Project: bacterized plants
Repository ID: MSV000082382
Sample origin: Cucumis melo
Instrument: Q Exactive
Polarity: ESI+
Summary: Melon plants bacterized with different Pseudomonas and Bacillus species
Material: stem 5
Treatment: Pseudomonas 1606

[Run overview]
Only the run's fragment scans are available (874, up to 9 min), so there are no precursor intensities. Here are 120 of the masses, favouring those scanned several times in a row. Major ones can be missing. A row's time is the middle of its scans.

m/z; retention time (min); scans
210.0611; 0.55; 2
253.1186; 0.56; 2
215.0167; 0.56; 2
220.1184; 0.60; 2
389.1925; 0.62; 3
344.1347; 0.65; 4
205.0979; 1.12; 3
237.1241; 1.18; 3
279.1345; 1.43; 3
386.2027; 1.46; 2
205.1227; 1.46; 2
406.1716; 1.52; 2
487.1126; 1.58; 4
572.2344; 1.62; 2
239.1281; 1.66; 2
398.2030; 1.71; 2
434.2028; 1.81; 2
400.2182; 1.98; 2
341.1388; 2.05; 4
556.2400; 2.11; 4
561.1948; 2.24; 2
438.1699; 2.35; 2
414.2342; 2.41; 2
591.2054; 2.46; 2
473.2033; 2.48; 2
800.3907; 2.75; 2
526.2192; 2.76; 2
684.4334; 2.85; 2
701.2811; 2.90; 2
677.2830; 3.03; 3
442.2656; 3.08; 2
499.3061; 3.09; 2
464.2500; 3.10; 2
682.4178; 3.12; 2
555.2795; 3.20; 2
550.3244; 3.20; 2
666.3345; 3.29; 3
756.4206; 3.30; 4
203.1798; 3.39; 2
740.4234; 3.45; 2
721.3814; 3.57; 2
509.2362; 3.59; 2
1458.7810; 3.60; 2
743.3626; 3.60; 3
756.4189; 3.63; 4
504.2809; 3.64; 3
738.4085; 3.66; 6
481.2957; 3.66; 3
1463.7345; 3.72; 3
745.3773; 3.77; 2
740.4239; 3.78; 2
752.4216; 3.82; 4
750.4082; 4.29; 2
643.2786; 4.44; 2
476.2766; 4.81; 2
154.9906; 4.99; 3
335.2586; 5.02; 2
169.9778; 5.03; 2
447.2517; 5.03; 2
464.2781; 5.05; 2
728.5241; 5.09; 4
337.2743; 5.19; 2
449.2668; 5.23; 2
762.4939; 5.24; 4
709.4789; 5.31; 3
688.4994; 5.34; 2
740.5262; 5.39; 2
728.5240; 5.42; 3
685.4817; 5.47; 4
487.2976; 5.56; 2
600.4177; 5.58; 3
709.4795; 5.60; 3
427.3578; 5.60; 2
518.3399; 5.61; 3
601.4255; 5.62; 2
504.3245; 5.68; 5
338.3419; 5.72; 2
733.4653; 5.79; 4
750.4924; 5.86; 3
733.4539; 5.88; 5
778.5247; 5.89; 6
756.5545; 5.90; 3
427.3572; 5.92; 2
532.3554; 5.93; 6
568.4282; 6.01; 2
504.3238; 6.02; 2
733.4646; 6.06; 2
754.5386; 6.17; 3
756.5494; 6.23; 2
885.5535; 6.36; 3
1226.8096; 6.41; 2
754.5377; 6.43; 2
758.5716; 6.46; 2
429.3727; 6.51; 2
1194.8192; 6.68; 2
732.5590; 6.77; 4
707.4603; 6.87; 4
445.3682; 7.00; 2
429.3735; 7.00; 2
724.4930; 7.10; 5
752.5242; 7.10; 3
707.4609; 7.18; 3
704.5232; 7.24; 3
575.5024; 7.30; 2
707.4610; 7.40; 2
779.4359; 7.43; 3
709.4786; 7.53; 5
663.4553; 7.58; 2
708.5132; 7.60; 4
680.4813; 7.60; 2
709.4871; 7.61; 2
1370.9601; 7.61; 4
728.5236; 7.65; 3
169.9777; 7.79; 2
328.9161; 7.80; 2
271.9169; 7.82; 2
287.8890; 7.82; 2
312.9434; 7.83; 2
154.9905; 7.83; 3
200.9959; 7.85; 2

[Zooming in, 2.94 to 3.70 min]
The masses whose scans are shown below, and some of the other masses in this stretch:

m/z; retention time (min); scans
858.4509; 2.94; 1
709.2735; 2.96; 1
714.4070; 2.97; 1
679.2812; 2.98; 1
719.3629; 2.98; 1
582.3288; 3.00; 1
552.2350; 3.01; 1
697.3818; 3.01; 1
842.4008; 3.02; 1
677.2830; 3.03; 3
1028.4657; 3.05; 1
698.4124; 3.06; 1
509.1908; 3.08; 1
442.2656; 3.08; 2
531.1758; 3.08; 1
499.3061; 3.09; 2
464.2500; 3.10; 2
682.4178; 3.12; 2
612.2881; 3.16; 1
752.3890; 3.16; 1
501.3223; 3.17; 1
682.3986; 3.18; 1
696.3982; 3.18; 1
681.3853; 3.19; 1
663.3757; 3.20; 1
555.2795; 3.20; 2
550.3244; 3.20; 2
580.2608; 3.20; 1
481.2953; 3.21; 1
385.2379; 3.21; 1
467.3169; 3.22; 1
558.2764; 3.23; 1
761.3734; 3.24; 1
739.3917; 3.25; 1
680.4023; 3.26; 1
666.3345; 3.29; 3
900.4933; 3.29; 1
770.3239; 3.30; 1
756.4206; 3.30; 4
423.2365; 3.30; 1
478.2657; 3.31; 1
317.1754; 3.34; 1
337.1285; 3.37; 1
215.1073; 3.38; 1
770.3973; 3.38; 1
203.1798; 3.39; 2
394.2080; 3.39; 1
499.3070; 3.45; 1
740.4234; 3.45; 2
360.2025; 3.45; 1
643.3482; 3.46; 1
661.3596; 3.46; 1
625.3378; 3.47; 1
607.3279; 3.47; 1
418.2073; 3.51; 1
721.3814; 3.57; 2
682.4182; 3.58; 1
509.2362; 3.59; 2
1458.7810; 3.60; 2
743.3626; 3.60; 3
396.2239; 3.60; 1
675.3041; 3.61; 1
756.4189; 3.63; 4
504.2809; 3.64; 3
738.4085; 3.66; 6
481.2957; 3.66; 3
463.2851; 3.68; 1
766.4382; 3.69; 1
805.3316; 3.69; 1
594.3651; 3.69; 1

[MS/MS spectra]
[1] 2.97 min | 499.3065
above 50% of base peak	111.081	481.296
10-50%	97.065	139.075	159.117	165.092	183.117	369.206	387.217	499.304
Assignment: Ion formula C30H43O6+; adduct and structure open. Confidence 1.00.
Annotated peaks:
499.304 = C30H43O6+ (precursor)
481.296 = C30H41O5+ loss of H2O
387.217 = C23H31O5+
369.206 = C23H29O4+
183.117 = C14H15+
165.092 = C10H13O2+
159.117 = C12H15+
139.075 = C8H11O2+
111.081 = C7H11O+
97.065 = C6H9O+

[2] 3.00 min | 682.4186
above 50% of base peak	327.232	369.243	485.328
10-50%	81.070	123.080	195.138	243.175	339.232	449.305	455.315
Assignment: C36H60NO11+; most likely C36H56O11 as [M+NH4]+. No structure assigned. Confidence 0.96. Class: Steroids and steroid derivatives.
Annotated peaks:
485.328 = C30H45O5+
455.315 = C29H43O4+
369.243 = C24H33O3+
339.232 = C23H31O2+
327.232 = C22H31O2+
243.175 = C17H23O+
195.138 = C12H19O2+
123.080 = C8H11O+
81.070 = C6H9+

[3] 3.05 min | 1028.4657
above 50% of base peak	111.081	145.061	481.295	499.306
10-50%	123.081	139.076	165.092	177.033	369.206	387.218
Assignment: C48H74N3O19S+; most likely C48H73N3O19S as [M+H]+. No structure assigned. Confidence 0.72.
Annotated peaks:
165.092 = C10H13O2+
145.061 = C5H9N2O3+
139.076 = C8H11O2+
123.081 = C8H11O+
111.081 = C7H11O+

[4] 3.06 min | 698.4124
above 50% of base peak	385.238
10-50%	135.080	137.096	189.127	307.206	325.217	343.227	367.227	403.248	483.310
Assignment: C36H60NO12+; most likely C36H56O12 as [M+NH4]+. No structure assigned. Confidence 1.00. Class: Steroids and steroid derivatives.
Annotated peaks:
403.248 = C24H35O5+
385.238 = C24H33O4+
367.227 = C24H31O3+
343.227 = C22H31O3+
325.217 = C22H29O2+
307.206 = C22H27O+
189.127 = C13H17O+
137.096 = C9H13O+
135.080 = C9H11O+
Structure candidates for C36H56O12 [M+NH4]+, most likely first:
CC(C)(O)C=CC(O)C(C)(O)C1C(O)CC2(C)C3CC=C4C(CC(OC5OC(CO)C(O)C(O)C5O)C(=O)C4(C)C)C3(C)C(=O)CC12C (in silico) 0.11
CC1(C)C(=O)C(OC2OC(CO)C(O)C(O)C2O)CC2C1=CCC1C2(C)C(=O)CC2(C)C(C3(C)OC(C(C)(C)O)CC3O)C(O)CC12C 0.06
CC(=CC1CC(C)(O)C2C(CC3(C)C4C(O)C=C5C(CC(OC6OC(CO)C(O)C(O)C6O)C(O)C5(C)C)C4(C)C(=O)CC23C)O1)CO 0.04
not listed 0.79

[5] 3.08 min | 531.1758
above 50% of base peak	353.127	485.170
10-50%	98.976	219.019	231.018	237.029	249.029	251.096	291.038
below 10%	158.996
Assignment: Losses from the precursor: CH2O2 to 485.170. Candidate ion formulas, none certain: C20H37O12P2+ 0.25.

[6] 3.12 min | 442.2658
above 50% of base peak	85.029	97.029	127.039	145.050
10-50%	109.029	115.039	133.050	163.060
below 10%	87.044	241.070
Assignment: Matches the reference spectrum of 2-octoxy-6-[[(2S,3R,4S,5R)-3,4,5-trihydroxyoxan-2-yl]oxymethyl]oxane-3,4,5-triol. Formula C19H36O10, ion [M+NH4]+, structure C(C)CCCCCCOC1OC(COC2OCC(O)C(O)C2O)C(O)C(O)C1O. A positional isomer or stereoisomer could give the same spectrum.
Annotated peaks:
241.070 = C11H13O6+
163.060 = C6H11O5+
145.050 = C6H9O4+
133.050 = C5H9O4+
127.039 = C6H7O3+
115.039 = C5H7O3+
109.029 = C6H5O2+
97.029 = C5H5O2+
87.044 = C4H7O2+
85.029 = C4H5O2+

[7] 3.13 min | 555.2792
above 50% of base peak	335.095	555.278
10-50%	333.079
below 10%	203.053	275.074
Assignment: C26H44NaO11+; most likely C26H44O11 as [M+Na]+. No structure assigned. Confidence 0.87.
Annotated peaks:
555.278 = C26H44NaO11+ (precursor)
335.095 = C11H20NaO10+
333.079 = C11H18NaO10+
275.074 = C9H16NaO8+

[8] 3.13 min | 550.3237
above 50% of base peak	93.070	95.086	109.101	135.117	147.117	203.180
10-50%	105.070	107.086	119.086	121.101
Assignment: Elutes with scan 7, and together they fit one molecule, C26H44O11, as [M+Na]+ there and [M+NH4]+ here. That would make the ion C26H48NO11+.
Annotated peaks:
203.180 = C15H23+
147.117 = C11H15+
135.117 = C10H15+
121.101 = C9H13+
119.086 = C9H11+
109.101 = C8H13+
107.086 = C8H11+
105.070 = C8H9+
95.086 = C7H11+
93.070 = C7H9+

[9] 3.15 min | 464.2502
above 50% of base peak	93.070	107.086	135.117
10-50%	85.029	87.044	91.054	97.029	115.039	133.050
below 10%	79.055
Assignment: C21H34O10, [M+NH4]+: CC1(C)C2CC=C(COC3OC(COC4OCC(O)(CO)C4O)C(O)C(O)C3O)C1C2 or an isomer (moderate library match).
Annotated peaks:
135.117 = C10H15+
133.050 = C5H9O4+
115.039 = C5H7O3+
107.086 = C8H11+
97.029 = C5H5O2+
93.070 = C7H9+
91.054 = C7H7+
87.044 = C4H7O2+
85.029 = C4H5O2+
79.055 = C6H7+

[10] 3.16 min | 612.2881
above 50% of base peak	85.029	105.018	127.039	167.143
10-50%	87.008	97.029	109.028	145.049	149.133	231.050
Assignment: Fragments with one fitting formula: 167.143 C11H19O+, 149.133 C11H17+, 127.039 C6H7O3+, 109.028 C6H5O2+, 105.018 C3H5O4+, 97.029 C5H5O2+, 87.008 C3H3O3+, 85.029 C4H5O2+.

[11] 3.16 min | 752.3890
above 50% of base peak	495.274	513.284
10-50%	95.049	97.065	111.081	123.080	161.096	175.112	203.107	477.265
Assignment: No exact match. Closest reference: Cucurbitacin B 2-O-beta-D-glucoside, CC(=O)OC(C)(C)C=CC(=O)C(C)(O)C1C(O)CC2(C)C3CC=C4C(CC(OC5OC(CO)C(O)C(O)C5O)C(=O)C4(C)C)C3(C)C(=O)CC12C ([M+NH4]+ 738.4059), shifted by +13.9793 (+O -H2). 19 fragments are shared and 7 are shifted. So [M+NH4]+ of C38H54O14. The link is tentative.
Annotated peaks:
513.284 = C30H41O7+
495.274 = C30H39O6+
203.107 = C13H15O2+
175.112 = C12H15O+
161.096 = C11H13O+
123.080 = C8H11O+
111.081 = C7H11O+
97.065 = C6H9O+
95.049 = C6H7O+

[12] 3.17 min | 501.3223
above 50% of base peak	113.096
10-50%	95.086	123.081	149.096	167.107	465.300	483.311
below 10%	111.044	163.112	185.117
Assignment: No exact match. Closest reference: Cucurbitacin IIb, CC(C)(O)CCC(=O)C(C)(O)C1C(O)CC2(C)C3CC=C4C(CC(O)C(O)C4(C)C)C3(C)C(=O)CC12C ([M+H-H2O]+ 503.3367), shifted by -2.0157 (-H2). 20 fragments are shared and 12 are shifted. That gives C30H45O6+. The scaffold is a hypothesis.
Annotated peaks:
483.311 = C30H43O5+ loss of H2O
465.300 = C30H41O4+ loss of 2 H2O
185.117 = C10H17O3+
167.107 = C10H15O2+
163.112 = C11H15O+
149.096 = C10H13O+
123.081 = C8H11O+
113.096 = C7H13O+
111.044 = C6H7O2+
95.086 = C7H11+

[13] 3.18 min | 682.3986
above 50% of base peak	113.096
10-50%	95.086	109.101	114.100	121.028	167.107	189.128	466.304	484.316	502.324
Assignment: Fragments with one fitting formula: 113.096 C7H13O+, 109.101 C8H13+, 95.086 C7H11+.

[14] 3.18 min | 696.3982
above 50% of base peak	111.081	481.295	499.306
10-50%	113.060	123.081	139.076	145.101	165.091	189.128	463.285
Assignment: Tentative: arvenin III (C36H54O12, [M+NH4]+), CC(C)(O)C=CC(=O)C(C)(O)C1C(O)CC2(C)C3CC=C4C(CC(OC5OC(CO)C(O)C(O)C5O)C(=O)C4(C)C)C3(C)C(=O)CC12C, or a close isomer.
Annotated peaks:
499.306 = C30H43O6+
189.128 = C13H17O+
145.101 = C11H13+
139.076 = C8H11O2+
123.081 = C8H11O+
113.060 = C6H9O2+
111.081 = C7H11O+

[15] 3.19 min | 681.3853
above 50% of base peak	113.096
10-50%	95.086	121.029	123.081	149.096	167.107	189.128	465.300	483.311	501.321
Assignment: Tentatively CC(C)(O)CCC(=O)C(C)(O)C1C(O)CC2(C)C3CC=C4C(CC(OC5OC(CO)C(O)C(O)C5O)C(=O)C4(C)C)C3(C)C(=O)CC12C or a related isomer (C36H56O12, [M+H]+). Confidence 0.51. Class: Steroids and steroid derivatives.
Annotated peaks:
501.321 = C30H45O6+
483.311 = C30H43O5+
189.128 = C13H17O+
167.107 = C10H15O2+
149.096 = C10H13O+
123.081 = C8H11O+
121.029 = C7H5O2+
113.096 = C7H13O+
95.086 = C7H11+

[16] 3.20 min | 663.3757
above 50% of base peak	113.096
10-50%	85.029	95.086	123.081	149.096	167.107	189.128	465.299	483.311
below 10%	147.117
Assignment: Comes out with scan 15, and together they fit one molecule, C36H56O12, as [M+H]+ there and [M+H-H2O]+ here. So this ion is probably C36H55O11+.
Annotated peaks:
483.311 = C30H43O5+
465.299 = C30H41O4+
189.128 = C13H17O+
167.107 = C10H15O2+
149.096 = C10H13O+
147.117 = C11H15+
123.081 = C8H11O+
113.096 = C7H13O+
95.086 = C7H11+
85.029 = C4H5O2+

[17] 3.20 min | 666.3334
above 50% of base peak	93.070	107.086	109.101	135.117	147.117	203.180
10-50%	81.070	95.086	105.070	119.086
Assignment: C30H52NO15+; most likely C30H48O15 as [M+NH4]+. No structure assigned. Confidence 0.98.
Annotated peaks:
203.180 = C15H23+
147.117 = C11H15+
135.117 = C10H15+
119.086 = C9H11+
109.101 = C8H13+
107.086 = C8H11+
105.070 = C8H9+
95.086 = C7H11+
93.070 = C7H9+
81.070 = C6H9+

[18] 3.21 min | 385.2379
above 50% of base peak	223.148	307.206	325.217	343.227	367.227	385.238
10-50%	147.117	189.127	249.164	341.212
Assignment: Ion formula C24H33O4+; adduct and structure open. Possibly formed in the source. Confidence 1.00.
Annotated peaks:
385.238 = C24H33O4+ (precursor)
367.227 = C24H31O3+ loss of H2O
343.227 = C22H31O3+ loss of C2H2O
341.212 = C22H29O3+ loss of C2H4O
325.217 = C22H29O2+ loss of C2H4O2
307.206 = C22H27O+ loss of C2H6O3
249.164 = C19H21+
223.148 = C17H19+
189.127 = C13H17O+
147.117 = C11H15+

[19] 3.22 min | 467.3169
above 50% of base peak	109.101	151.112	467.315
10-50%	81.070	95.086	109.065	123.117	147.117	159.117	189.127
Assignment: Ion formula C30H43O4+; adduct and structure open. Possibly formed in the source. Confidence 0.97.
Annotated peaks:
467.315 = C30H43O4+ (precursor)
189.127 = C13H17O+
159.117 = C12H15+
151.112 = C10H15O+
147.117 = C11H15+
123.117 = C9H15+
109.101 = C8H13+
109.065 = C7H9O+
95.086 = C7H11+
81.070 = C6H9+

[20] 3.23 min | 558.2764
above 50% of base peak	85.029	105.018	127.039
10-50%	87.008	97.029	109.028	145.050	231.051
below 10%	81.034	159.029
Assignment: C23H44NO14+; most likely C23H40O14 as [M+NH4]+. No structure assigned. Confidence 0.98.
Annotated peaks:
231.051 = C9H11O7+
159.029 = C6H7O5+
145.050 = C6H9O4+
127.039 = C6H7O3+
109.028 = C6H5O2+
105.018 = C3H5O4+
97.029 = C5H5O2+
87.008 = C3H3O3+
85.029 = C4H5O2+
81.034 = C5H5O+

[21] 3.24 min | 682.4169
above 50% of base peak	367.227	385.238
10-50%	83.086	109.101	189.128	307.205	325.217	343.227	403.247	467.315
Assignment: C36H60NO11+; most likely C36H56O11 as [M+NH4]+. No structure assigned. Confidence 0.99. Class: Steroids and steroid derivatives.
Annotated peaks:
403.247 = C24H35O5+
385.238 = C24H33O4+
367.227 = C24H31O3+
343.227 = C22H31O3+
325.217 = C22H29O2+
307.205 = C22H27O+
189.128 = C13H17O+
109.101 = C8H13+
83.086 = C6H11+

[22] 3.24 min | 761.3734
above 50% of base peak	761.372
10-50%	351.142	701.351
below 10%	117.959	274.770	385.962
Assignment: Ion formula C38H58NaO14+; adduct and structure open. Confidence 0.97.
Annotated peaks:
761.372 = C38H58NaO14+ (precursor)
701.351 = C36H54NaO12+ loss of C2H4O2
351.142 = C16H24NaO7+

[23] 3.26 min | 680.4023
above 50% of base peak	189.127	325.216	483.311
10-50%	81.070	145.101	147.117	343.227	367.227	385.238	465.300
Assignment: C36H58NO11+; most likely C36H54O11 as [M+NH4]+. No structure assigned. Confidence 0.94.
Annotated peaks:
483.311 = C30H43O5+
385.238 = C24H33O4+
367.227 = C24H31O3+
343.227 = C22H31O3+
325.216 = C22H29O2+
189.127 = C13H17O+
147.117 = C11H15+
145.101 = C11H13+
81.070 = C6H9+

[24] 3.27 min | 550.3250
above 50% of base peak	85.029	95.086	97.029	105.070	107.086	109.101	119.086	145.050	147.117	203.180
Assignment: Comes out with scan 7, and the two masses fit one molecule, C26H44O11, as [M+Na]+ there and [M+NH4]+ here. So this ion is probably C26H48NO11+.
Annotated peaks:
203.180 = C15H23+
147.117 = C11H15+
145.050 = C6H9O4+
119.086 = C9H11+
109.101 = C8H13+
107.086 = C8H11+
105.070 = C8H9+
97.029 = C5H5O2+
95.086 = C7H11+
85.029 = C4H5O2+

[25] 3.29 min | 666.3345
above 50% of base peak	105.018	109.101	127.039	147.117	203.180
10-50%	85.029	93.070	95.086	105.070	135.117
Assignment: C30H52NO15+; most likely C30H48O15 as [M+NH4]+. No structure assigned. Confidence 0.99.
Annotated peaks:
203.180 = C15H23+
147.117 = C11H15+
135.117 = C10H15+
127.039 = C6H7O3+
109.101 = C8H13+
105.070 = C8H9+
105.018 = C3H5O4+
95.086 = C7H11+
93.070 = C7H9+
85.029 = C4H5O2+

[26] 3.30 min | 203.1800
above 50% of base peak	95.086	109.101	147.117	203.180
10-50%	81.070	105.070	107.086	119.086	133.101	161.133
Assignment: Ion formula C15H23+; adduct and structure open. Confidence 1.00.
Annotated peaks:
203.180 = C15H23+ (precursor)
161.133 = C12H17+ loss of C3H6
147.117 = C11H15+ loss of C4H8
133.101 = C10H13+ loss of C5H10
119.086 = C9H11+ loss of C6H12
109.101 = C8H13+ loss of C7H10
107.086 = C8H11+ loss of C7H12
105.070 = C8H9+ loss of C7H14
95.086 = C7H11+
81.070 = C6H9+

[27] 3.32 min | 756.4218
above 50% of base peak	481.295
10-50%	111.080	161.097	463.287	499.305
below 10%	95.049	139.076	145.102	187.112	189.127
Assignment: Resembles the [M+NH4]+ spectrum of Cucurbitacin B 2-O-beta-D-glucoside (CC(=O)OC(C)(C)C=CC(=O)C(C)(O)C1C(O)CC2(C)C3CC=C4C(CC(OC5OC(CO)C(O)C(O)C5O)C(=O)C4(C)C)C3(C)C(=O)CC12C, m/z 738.4059); the precursor differs by +H2O. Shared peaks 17, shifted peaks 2. That gives C38H62NO14+. The scaffold is a hypothesis.
Annotated peaks:
499.305 = C30H43O6+
189.127 = C13H17O+
187.112 = C13H15O+
161.097 = C11H13O+
145.102 = C11H13+
139.076 = C8H11O2+
111.080 = C7H11O+
95.049 = C6H7O+

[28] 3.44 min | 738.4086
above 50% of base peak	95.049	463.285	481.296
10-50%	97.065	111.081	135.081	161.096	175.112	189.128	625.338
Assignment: Level 3: C38H56O13 | [M+NH4]+ | Cucurbitacin B 2-O-beta-D-glucoside or isomer | CC(=O)OC(C)(C)C=CC(=O)C(C)(O)C1C(O)CC2(C)C3CC=C4C(CC(OC5OC(CO)C(O)C(O)C5O)C(=O)C4(C)C)C3(C)C(=O)CC12C.
Annotated peaks:
481.296 = C30H41O5+
189.128 = C13H17O+
175.112 = C12H15O+
161.096 = C11H13O+
135.081 = C9H11O+
111.081 = C7H11O+
97.065 = C6H9O+
95.049 = C6H7O+

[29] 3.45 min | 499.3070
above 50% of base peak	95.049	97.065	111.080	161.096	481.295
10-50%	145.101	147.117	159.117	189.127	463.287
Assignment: Ion formula C30H43O6+; adduct and structure open. Confidence 1.00.
Annotated peaks:
481.295 = C30H41O5+ loss of H2O
463.287 = C30H39O4+ loss of 2 H2O
189.127 = C13H17O+
161.096 = C11H13O+
159.117 = C12H15+
147.117 = C11H15+
145.101 = C11H13+
111.080 = C7H11O+
97.065 = C6H9O+
95.049 = C6H7O+

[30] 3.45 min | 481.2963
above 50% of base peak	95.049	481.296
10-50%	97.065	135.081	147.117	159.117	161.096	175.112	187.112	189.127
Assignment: Ion formula C30H41O5+; adduct and structure open. Confidence 1.00.
Annotated peaks:
481.296 = C30H41O5+ (precursor)
189.127 = C13H17O+
187.112 = C13H15O+
175.112 = C12H15O+
161.096 = C11H13O+
159.117 = C12H15+
147.117 = C11H15+
135.081 = C9H11O+
97.065 = C6H9O+
95.049 = C6H7O+

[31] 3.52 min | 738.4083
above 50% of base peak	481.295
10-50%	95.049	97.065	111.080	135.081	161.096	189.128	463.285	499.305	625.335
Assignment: Formula C38H56O13, ion [M+NH4]+. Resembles Cucurbitacin B 2-O-beta-D-glucoside (CC(=O)OC(C)(C)C=CC(=O)C(C)(O)C1C(O)CC2(C)C3CC=C4C(CC(OC5OC(CO)C(O)C(O)C5O)C(=O)C4(C)C)C3(C)C(=O)CC12C) but not peak for peak; possibly an isomer.
Annotated peaks:
481.295 = C30H41O5+
189.128 = C13H17O+
161.096 = C11H13O+
135.081 = C9H11O+
111.080 = C7H11O+
97.065 = C6H9O+
95.049 = C6H7O+

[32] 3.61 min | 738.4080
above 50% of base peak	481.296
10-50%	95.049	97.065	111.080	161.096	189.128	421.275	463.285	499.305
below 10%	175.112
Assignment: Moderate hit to Cucurbitacin B 2-O-beta-D-glucoside, CC(=O)OC(C)(C)C=CC(=O)C(C)(O)C1C(O)CC2(C)C3CC=C4C(CC(OC5OC(CO)C(O)C(O)C5O)C(=O)C4(C)C)C3(C)C(=O)CC12C; C38H56O13 as [M+NH4]+. The formula is firmer than the structure.
Annotated peaks:
499.305 = C30H43O6+
481.296 = C30H41O5+
421.275 = C28H37O3+
189.128 = C13H17O+
175.112 = C12H15O+
161.096 = C11H13O+
111.080 = C7H11O+
97.065 = C6H9O+
95.049 = C6H7O+

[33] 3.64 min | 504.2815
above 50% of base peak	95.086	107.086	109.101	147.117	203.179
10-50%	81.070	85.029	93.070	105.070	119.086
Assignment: C24H42NO10+; most likely C24H38O10 as [M+NH4]+. No structure assigned. Confidence 0.99.
Annotated peaks:
203.179 = C15H23+
147.117 = C11H15+
119.086 = C9H11+
109.101 = C8H13+
107.086 = C8H11+
105.070 = C8H9+
95.086 = C7H11+
93.070 = C7H9+
85.029 = C4H5O2+
81.070 = C6H9+

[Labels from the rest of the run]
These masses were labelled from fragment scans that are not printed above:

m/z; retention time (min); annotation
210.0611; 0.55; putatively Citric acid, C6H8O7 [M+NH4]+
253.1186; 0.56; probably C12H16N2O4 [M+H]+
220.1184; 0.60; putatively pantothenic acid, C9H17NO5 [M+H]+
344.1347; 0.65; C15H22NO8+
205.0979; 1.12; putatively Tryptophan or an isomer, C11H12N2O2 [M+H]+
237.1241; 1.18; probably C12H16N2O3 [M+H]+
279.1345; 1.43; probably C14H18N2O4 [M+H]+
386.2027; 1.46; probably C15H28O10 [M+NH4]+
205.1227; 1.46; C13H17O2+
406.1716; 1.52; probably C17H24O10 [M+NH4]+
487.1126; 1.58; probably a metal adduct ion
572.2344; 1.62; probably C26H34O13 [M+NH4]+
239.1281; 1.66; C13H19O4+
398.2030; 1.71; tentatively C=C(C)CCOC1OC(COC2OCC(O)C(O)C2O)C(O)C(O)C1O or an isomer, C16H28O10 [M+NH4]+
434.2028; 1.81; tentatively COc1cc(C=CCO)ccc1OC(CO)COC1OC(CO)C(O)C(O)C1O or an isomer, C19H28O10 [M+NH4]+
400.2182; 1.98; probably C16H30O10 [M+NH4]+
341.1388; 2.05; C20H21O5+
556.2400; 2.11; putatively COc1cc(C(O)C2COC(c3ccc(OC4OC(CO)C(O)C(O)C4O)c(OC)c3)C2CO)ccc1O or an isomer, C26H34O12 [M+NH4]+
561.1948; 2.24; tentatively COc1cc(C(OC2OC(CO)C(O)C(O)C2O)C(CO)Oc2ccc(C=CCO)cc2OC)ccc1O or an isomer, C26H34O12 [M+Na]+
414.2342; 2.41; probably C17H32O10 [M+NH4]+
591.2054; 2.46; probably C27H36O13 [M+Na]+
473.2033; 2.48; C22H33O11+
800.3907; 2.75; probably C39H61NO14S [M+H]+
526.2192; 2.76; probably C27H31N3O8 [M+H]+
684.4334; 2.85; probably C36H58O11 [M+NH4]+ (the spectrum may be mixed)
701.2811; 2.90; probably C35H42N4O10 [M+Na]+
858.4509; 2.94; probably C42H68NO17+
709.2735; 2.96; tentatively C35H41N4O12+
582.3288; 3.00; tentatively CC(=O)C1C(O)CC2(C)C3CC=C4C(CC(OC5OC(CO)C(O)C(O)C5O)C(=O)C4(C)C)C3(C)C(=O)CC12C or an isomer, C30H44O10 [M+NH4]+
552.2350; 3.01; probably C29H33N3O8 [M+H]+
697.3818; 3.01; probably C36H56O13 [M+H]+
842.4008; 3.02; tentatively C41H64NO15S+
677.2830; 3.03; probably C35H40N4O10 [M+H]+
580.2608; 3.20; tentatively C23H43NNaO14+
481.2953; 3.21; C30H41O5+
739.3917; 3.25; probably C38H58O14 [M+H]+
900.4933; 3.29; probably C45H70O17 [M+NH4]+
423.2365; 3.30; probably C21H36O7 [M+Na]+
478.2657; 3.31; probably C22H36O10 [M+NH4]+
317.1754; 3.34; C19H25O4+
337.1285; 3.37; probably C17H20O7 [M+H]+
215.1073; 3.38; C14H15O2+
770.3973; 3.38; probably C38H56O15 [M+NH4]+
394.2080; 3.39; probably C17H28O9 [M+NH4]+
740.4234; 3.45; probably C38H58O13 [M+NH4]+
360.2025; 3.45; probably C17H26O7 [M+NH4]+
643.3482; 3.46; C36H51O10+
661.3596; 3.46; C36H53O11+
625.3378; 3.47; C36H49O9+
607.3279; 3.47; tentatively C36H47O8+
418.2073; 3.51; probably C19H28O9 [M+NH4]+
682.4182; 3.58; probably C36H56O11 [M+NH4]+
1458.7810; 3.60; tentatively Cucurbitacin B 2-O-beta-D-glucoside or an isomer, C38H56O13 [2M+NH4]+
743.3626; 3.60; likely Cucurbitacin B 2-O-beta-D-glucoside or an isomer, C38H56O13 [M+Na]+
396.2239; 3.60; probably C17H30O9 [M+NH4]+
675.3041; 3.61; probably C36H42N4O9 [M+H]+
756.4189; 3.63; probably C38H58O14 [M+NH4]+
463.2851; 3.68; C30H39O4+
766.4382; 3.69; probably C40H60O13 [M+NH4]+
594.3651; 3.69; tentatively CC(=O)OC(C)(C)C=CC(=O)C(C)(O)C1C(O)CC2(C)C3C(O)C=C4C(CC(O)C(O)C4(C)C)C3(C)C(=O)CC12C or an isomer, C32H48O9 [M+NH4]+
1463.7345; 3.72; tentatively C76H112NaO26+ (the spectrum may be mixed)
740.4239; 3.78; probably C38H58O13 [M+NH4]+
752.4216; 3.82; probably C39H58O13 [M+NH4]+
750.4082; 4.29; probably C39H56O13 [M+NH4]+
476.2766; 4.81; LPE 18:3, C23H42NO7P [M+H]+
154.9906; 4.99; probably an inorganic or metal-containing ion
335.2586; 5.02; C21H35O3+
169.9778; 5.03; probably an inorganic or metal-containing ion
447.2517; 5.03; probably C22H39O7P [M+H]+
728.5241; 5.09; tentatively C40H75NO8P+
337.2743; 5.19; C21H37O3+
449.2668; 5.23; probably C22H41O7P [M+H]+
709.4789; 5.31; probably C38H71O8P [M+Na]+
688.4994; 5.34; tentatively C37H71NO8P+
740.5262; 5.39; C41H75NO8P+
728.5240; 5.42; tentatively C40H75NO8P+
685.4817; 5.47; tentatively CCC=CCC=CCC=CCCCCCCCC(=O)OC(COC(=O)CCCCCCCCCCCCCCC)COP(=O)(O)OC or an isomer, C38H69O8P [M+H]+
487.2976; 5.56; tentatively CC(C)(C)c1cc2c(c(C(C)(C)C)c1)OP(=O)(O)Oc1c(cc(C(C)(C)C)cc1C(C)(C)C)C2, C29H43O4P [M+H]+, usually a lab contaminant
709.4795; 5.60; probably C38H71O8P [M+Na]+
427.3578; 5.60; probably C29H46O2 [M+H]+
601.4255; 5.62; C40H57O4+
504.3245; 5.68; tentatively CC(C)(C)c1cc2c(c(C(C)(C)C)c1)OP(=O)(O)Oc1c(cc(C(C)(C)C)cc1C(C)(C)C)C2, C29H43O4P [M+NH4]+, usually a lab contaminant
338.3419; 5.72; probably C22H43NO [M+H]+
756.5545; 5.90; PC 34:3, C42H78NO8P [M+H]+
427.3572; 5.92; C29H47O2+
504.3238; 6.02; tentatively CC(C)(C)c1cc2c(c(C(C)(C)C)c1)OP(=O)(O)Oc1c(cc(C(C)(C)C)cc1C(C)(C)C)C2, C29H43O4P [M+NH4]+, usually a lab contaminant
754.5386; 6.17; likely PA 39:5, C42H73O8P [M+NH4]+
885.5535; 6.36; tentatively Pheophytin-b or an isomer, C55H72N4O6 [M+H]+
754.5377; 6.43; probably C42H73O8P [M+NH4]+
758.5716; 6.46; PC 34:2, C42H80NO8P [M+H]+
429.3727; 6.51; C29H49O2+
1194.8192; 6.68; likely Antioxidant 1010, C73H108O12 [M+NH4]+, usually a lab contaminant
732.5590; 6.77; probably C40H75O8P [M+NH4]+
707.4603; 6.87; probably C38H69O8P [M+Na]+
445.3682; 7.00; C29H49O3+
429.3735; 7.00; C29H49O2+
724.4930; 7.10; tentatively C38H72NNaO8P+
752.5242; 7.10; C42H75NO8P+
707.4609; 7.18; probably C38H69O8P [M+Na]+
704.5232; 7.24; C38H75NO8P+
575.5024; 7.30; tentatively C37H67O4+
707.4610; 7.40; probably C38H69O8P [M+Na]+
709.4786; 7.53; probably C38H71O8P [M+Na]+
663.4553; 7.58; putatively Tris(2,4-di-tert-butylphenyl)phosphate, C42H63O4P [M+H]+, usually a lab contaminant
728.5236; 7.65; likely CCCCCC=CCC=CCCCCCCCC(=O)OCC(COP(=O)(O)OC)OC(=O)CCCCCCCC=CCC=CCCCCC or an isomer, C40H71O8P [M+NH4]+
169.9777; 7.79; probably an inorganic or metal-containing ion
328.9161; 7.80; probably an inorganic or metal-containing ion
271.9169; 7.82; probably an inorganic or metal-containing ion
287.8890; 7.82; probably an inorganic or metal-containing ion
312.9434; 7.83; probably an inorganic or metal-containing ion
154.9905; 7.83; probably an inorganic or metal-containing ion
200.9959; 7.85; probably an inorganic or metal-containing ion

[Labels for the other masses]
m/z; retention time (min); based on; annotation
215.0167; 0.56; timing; probably [M+Na]+ of the molecule that gives 210.0611 (putatively Citric acid)
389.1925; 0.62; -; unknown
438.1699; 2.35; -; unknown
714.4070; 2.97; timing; probably [M+NH4]+ of the molecule that gives 697.3818 (C36H56O13)
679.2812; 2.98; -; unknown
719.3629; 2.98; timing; probably [M+Na]+ of the molecule that gives 697.3818 (C36H56O13)
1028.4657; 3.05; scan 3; probably C48H73N3O19S [M+H]+
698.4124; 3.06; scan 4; probably C36H56O12 [M+NH4]+
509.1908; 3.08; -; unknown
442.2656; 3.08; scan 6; putatively 2-octoxy-6-[[(2S,3R,4S,5R)-3,4,5-trihydroxyoxan-2-yl]oxymethyl]oxane-3,4,5-triol or an isomer, C19H36O10 [M+NH4]+
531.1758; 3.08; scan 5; unknown
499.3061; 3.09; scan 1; C30H43O6+
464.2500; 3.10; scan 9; tentatively CC1(C)C2CC=C(COC3OC(COC4OCC(O)(CO)C4O)C(O)C(O)C3O)C1C2 or an isomer, C21H34O10 [M+NH4]+
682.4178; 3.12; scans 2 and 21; probably C36H56O11 [M+NH4]+
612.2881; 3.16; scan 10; unknown
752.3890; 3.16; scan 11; probably C38H54O14 [M+NH4]+
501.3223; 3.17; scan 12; C30H45O6+
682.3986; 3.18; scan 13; unknown
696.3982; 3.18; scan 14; tentatively arvenin III or an isomer, C36H54O12 [M+NH4]+
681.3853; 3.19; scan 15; tentatively CC(C)(O)CCC(=O)C(C)(O)C1C(O)CC2(C)C3CC=C4C(CC(OC5OC(CO)C(O)C(O)C5O)C(=O)C4(C)C)C3(C)C(=O)CC12C or an isomer, C36H56O12 [M+H]+
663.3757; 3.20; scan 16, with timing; probably [M+H-H2O]+ of the molecule that gives 681.3853 (C36H56O12)
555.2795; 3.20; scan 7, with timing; probably [M+Na]+ of the molecule that gives 550.3244 (C26H44O11)
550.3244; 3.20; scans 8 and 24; probably C26H44O11 [M+NH4]+
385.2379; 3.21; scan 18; C24H33O4+
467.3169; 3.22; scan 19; C30H43O4+
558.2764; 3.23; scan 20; probably C23H40O14 [M+NH4]+
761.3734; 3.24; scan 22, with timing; probably [M+Na]+ of the molecule that gives 739.3917 (C38H58O14)
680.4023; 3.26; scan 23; probably C36H54O11 [M+NH4]+
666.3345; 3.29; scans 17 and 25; probably C30H48O15 [M+NH4]+
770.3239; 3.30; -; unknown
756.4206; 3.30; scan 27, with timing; probably [M+NH4]+ of the molecule that gives 739.3917 (C38H58O14)
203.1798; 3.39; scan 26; C15H23+
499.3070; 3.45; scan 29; C30H43O6+
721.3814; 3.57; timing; probably [M+H]+ of the molecule that gives 743.3626 (likely Cucurbitacin B 2-O-beta-D-glucoside or an isomer)
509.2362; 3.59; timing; probably [M+Na]+ of the molecule that gives 504.2809 (C24H38O10)
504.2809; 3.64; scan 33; probably C24H38O10 [M+NH4]+
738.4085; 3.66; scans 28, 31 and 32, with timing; probably [M+NH4]+ of the molecule that gives 743.3626 (likely Cucurbitacin B 2-O-beta-D-glucoside or an isomer)
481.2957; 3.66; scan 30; C30H41O5+
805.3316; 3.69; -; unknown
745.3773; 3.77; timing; probably [M+Na]+ of the molecule that gives 740.4239 (C38H58O13)
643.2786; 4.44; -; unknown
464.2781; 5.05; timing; probably [M+NH4]+ of the molecule that gives 447.2517 (C22H39O7P)
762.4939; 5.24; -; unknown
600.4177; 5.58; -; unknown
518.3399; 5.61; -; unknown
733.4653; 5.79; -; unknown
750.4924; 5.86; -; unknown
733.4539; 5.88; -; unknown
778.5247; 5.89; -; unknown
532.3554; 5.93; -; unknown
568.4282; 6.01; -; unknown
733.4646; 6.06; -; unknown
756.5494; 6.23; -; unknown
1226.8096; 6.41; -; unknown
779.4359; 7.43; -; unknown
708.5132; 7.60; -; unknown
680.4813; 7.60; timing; probably [M+NH4]+ of the molecule that gives 663.4553 (putatively Tris(2,4-di-tert-butylphenyl)phosphate), usually a lab contaminant
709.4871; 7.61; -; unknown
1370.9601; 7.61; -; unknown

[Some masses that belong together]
- At 0.55 min, 2 masses probably come from one molecule, putatively Citric acid (C6H8O7): 210.0611 [M+NH4]+ and 215.0167 [M+Na]+.
- At 3.01 min, 3 masses probably come from one molecule, C36H56O13: 697.3818 [M+H]+, 719.3629 [M+Na]+ and 714.4070 [M+NH4]+.
- At 3.19 min, 2 masses probably come from one molecule, tentatively CC(C)(O)CCC(=O)C(C)(O)C1C(O)CC2(C)C3CC=C4C(CC(OC5OC(CO)C(O)C(O)C5O)C(=O)C4(C)C)C3(C)C(=O)CC12C or an isomer (C36H56O12): 681.3853 [M+H]+ and 663.3757 [M+H-H2O]+.
- At 3.20 min, 2 masses probably come from one molecule, C26H44O11: 550.3244 [M+NH4]+ and 555.2795 [M+Na]+.
- At 3.25 min, 3 masses probably come from one molecule, C38H58O14: 739.3917 [M+H]+, 761.3734 [M+Na]+ and 756.4206 [M+NH4]+.
- At 3.60 min, 3 masses probably come from one molecule, likely Cucurbitacin B 2-O-beta-D-glucoside or an isomer (C38H56O13): 743.3626 [M+Na]+, 721.3814 [M+H]+ and 738.4085 [M+NH4]+.
- At 3.64 min, 2 masses probably come from one molecule, C24H38O10: 504.2809 [M+NH4]+ and 509.2362 [M+Na]+.
- At 3.78 min, 2 masses probably come from one molecule, C38H58O13: 740.4239 [M+NH4]+ and 745.3773 [M+Na]+.
- At 5.03 min, 2 masses probably come from one molecule, C22H39O7P: 447.2517 [M+H]+ and 464.2781 [M+NH4]+.
- At 7.58 min, 2 masses probably come from one molecule, putatively Tris(2,4-di-tert-butylphenyl)phosphate (C42H63O4P), usually a lab contaminant: 663.4553 [M+H]+ and 680.4813 [M+NH4]+.